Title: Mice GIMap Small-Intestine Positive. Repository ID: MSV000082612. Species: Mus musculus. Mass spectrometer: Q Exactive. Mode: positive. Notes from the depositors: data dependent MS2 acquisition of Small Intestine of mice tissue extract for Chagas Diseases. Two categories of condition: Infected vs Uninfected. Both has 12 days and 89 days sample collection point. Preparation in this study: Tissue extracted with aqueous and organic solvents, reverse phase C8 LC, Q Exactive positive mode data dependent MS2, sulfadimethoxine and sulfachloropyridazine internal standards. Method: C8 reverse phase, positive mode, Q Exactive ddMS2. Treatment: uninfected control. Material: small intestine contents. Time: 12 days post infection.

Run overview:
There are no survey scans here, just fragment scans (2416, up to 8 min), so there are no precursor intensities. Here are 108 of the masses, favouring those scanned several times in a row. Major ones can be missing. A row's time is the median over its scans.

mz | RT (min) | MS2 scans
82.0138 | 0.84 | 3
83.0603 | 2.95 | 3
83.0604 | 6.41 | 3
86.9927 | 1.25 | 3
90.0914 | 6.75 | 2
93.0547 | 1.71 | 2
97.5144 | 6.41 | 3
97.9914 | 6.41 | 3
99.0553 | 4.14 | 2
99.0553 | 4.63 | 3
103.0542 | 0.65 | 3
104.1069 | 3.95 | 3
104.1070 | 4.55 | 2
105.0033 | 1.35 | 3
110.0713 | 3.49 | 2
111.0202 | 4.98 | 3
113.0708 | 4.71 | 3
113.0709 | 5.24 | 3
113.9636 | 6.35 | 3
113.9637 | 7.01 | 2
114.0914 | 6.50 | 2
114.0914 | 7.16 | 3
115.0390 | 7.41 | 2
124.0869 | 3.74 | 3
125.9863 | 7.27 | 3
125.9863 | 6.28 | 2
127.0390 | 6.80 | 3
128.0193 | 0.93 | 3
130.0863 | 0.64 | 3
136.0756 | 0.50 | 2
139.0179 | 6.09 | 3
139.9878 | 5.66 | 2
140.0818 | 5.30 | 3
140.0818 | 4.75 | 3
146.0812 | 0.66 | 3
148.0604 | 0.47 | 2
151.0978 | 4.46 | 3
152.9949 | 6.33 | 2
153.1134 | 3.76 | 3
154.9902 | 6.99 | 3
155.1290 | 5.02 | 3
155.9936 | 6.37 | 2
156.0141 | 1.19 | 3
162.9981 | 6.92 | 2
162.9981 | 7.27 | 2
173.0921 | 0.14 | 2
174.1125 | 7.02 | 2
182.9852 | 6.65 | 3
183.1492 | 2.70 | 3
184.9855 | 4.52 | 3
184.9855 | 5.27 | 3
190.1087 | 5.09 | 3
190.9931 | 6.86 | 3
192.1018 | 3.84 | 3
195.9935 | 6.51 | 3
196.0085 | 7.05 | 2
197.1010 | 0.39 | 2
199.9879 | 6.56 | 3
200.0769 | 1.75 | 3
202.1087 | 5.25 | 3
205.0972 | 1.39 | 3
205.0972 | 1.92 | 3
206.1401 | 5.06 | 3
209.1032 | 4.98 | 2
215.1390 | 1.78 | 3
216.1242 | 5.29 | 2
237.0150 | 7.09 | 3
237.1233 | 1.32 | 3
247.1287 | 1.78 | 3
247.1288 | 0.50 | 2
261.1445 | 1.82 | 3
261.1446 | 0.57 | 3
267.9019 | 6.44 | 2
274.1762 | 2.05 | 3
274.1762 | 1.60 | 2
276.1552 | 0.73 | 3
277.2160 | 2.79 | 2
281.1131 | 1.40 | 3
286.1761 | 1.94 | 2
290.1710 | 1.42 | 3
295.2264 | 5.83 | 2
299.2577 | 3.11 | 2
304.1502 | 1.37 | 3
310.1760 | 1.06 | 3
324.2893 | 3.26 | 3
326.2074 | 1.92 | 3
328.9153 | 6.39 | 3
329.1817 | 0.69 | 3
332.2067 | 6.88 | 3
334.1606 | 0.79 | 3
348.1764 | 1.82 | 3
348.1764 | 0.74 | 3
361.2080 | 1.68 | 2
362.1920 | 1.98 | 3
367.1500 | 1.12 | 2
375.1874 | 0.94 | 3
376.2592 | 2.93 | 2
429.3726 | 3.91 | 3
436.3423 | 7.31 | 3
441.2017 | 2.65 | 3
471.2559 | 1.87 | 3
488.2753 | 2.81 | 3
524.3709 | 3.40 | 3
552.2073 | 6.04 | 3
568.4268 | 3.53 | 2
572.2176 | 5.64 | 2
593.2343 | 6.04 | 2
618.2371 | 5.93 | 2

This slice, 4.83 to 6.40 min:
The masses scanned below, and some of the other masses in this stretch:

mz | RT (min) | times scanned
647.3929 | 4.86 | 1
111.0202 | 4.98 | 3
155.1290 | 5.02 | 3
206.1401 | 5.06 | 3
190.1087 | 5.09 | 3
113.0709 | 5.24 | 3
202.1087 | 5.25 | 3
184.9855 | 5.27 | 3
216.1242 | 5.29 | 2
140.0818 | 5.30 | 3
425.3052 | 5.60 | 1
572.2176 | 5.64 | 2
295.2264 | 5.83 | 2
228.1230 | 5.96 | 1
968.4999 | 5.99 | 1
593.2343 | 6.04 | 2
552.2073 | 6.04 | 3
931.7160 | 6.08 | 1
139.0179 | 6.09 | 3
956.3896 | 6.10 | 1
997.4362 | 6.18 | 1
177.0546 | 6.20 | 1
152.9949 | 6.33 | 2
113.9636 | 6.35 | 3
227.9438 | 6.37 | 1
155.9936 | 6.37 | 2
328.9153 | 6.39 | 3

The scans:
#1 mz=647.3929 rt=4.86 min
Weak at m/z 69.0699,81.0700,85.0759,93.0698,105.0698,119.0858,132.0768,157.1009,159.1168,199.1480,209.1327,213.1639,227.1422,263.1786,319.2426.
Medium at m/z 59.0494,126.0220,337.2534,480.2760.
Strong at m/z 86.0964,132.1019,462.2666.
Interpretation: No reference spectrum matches. No formula scored well. Low-mass fragments fit 159.1168 C12H15+, 157.1009 C12H13+, 132.1019 C6H14NO2+, 119.0858 C9H11+, 105.0698 C8H9+, 93.0698 C7H9+, 86.0964 C5H12N+, 85.0759 C4H9N2+, 81.0700 C6H9+, 69.0699 C5H9+, 59.0494 C3H7O+. Possible markers: 86.0964 (leucine or isoleucine immonium).

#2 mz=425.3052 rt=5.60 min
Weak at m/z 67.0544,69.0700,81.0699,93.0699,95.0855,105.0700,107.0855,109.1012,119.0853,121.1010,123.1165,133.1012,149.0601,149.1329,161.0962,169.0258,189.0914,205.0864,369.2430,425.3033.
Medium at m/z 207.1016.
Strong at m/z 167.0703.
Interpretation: [M+H]+ of C28H40O3; a weak lead is COC1=CC(=O)C(C)=C(CC=C(C)CCC=C(C)CCC=C(C)CCC=C(C)C)C1=O or something close to it. Confidence 0.51. Likely class: Prenol lipids.
Candidates for C28H40O3 [M+H]+, with the chance of each: COC1=CC(=O)C(C)=C(CC=C(C)CCC=C(C)CCC=C(C)CCC=C(C)C)C1=O: 0.26; COC1=CC(=O)C(CC=C(C)CCC=C(C)CCC=C(C)CCC=C(C)C)=C(C)C1=O (in silico): 0.03; other: 0.71
Peak formulas, by exact mass: 67.0544 = C5H7+; 69.0700 = C5H9+; 81.0699 = C6H9+; 93.0699 = C7H9+; 95.0855 = C7H11+; 105.0700 = C8H9+; 107.0855 = C8H11+; 109.1012 = C8H13+; 119.0853 = C9H11+; 123.1165 = C9H15+; 133.1012 = C10H13+; 149.0601 = C9H9O2+; 149.1329 = C11H17+; 161.0962 = C11H13O+; 167.0703 = C9H11O3+; 189.0914 = C12H13O2+; 205.0864 = C12H13O3+; 207.1016 = C12H15O3+; 369.2430 = C24H33O3+; 425.3033 = C28H41O3+ (precursor)

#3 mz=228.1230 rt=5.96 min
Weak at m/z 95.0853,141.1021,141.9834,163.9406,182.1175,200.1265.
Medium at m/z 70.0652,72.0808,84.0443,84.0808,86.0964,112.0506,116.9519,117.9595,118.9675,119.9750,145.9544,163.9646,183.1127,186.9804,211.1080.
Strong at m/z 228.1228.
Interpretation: Tentative composition C11H18NO4+. Another ion of the same compound would help confirm this.

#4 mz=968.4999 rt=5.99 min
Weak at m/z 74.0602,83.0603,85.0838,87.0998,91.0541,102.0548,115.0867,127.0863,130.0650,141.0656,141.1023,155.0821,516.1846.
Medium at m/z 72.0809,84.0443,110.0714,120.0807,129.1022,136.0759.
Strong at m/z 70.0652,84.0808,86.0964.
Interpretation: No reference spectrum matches. No formula scored well. Low-mass fragments fit 136.0759 C8H10NO+, 129.1022 C6H13N2O+, 120.0807 C8H10N+, 110.0714 C5H8N3+, 86.0964 C5H12N+, 84.0808 C5H10N+, 84.0443 C4H6NO+, 83.0603 C4H7N2+, 72.0809 C4H10N+, 70.0652 C4H8N+. Possible markers: 136.0759 (tyrosine immonium), 120.0807 (phenylalanine immonium), 110.0714 (histidine immonium).

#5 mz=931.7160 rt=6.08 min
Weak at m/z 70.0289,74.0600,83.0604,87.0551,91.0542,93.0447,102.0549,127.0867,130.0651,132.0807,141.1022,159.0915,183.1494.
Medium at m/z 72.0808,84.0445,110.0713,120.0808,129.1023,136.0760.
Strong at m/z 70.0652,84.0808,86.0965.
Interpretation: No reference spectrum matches. No formula scored well. Low-mass fragments fit 159.0915 C10H11N2+, 136.0760 C8H10NO+, 132.0807 C9H10N+, 130.0651 C9H8N+, 129.1023 C6H13N2O+, 120.0808 C8H10N+, 110.0713 C5H8N3+, 102.0549 C4H8NO2+, 91.0542 C7H7+, 86.0965 C5H12N+, 84.0808 C5H10N+, 84.0445 C4H6NO+, 83.0604 C4H7N2+, 74.0600 C3H8NO+, 72.0808 C4H10N+, 70.0652 C4H8N+, 70.0289 C3H4NO+. Possible markers: 136.0760 (tyrosine immonium), 120.0808 (phenylalanine immonium), 110.0713 (histidine immonium).

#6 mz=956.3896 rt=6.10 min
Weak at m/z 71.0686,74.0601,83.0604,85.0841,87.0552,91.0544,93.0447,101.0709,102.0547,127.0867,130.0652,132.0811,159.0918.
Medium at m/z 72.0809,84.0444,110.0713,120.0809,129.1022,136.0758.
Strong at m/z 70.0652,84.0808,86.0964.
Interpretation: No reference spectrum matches. No formula scored well. Low-mass fragments fit 159.0918 C10H11N2+, 136.0758 C8H10NO+, 130.0652 C9H8N+, 129.1022 C6H13N2O+, 120.0809 C8H10N+, 110.0713 C5H8N3+, 102.0547 C4H8NO2+, 101.0709 C4H9N2O+, 93.0447 C5H5N2+, 91.0544 C7H7+, 87.0552 C3H7N2O+, 86.0964 C5H12N+, 84.0808 C5H10N+, 84.0444 C4H6NO+, 83.0604 C4H7N2+, 74.0601 C3H8NO+, 72.0809 C4H10N+, 70.0652 C4H8N+. Possible markers: 136.0758 (tyrosine immonium), 120.0809 (phenylalanine immonium), 110.0713 (histidine immonium).

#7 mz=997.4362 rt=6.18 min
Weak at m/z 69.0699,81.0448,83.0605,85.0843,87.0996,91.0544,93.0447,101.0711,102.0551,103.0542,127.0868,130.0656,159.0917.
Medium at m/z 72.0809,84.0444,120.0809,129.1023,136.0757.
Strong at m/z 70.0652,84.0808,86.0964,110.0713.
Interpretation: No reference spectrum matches. No formula scored well. Low-mass fragments fit 159.0917 C10H11N2+, 136.0757 C8H10NO+, 130.0656 C9H8N+, 129.1023 C6H13N2O+, 120.0809 C8H10N+, 110.0713 C5H8N3+, 102.0551 C4H8NO2+, 101.0711 C4H9N2O+, 93.0447 C5H5N2+, 91.0544 C7H7+, 86.0964 C5H12N+, 84.0808 C5H10N+, 84.0444 C4H6NO+, 83.0605 C4H7N2+, 72.0809 C4H10N+, 70.0652 C4H8N+. Possible markers: 136.0757 (tyrosine immonium), 120.0809 (phenylalanine immonium), 110.0713 (histidine immonium).

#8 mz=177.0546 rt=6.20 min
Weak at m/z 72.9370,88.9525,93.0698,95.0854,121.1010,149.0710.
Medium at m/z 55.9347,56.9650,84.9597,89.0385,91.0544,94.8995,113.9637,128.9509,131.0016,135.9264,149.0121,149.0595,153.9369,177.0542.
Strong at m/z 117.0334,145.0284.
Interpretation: Likely formula C10H8O3 ([M+H]+, ion C10H9O3+).

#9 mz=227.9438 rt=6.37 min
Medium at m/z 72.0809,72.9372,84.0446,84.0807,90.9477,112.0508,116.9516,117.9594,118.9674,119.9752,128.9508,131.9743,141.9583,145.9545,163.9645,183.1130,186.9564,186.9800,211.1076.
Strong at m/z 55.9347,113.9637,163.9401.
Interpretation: Likely inorganic or metal-containing ion. Confidence 0.80.

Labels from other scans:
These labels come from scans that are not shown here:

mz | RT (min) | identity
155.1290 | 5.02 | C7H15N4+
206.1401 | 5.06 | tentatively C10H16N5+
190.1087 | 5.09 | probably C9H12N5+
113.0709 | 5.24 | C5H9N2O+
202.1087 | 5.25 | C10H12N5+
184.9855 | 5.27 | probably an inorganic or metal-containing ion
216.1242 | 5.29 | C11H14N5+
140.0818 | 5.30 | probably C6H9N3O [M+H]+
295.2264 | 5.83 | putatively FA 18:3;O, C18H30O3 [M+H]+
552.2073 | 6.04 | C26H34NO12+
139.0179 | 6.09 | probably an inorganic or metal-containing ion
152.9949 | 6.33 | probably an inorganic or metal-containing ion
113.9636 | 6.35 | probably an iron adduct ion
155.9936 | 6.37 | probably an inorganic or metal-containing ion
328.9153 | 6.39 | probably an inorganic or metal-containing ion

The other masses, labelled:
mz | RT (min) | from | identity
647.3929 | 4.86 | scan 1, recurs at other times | unknown (perhaps background, or a peak's tail)
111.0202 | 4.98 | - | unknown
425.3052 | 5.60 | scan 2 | tentatively COC1=CC(=O)C(C)=C(CC=C(C)CCC=C(C)CCC=C(C)CCC=C(C)C)C1=O or an isomer, C28H40O3 [M+H]+
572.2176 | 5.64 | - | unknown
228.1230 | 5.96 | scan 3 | tentatively C11H18NO4+
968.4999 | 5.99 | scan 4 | unknown
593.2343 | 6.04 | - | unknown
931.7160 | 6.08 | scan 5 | unknown
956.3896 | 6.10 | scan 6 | unknown
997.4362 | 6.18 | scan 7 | unknown
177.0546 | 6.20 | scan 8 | probably C10H8O3 [M+H]+
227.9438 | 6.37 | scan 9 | probably an inorganic or metal-containing ion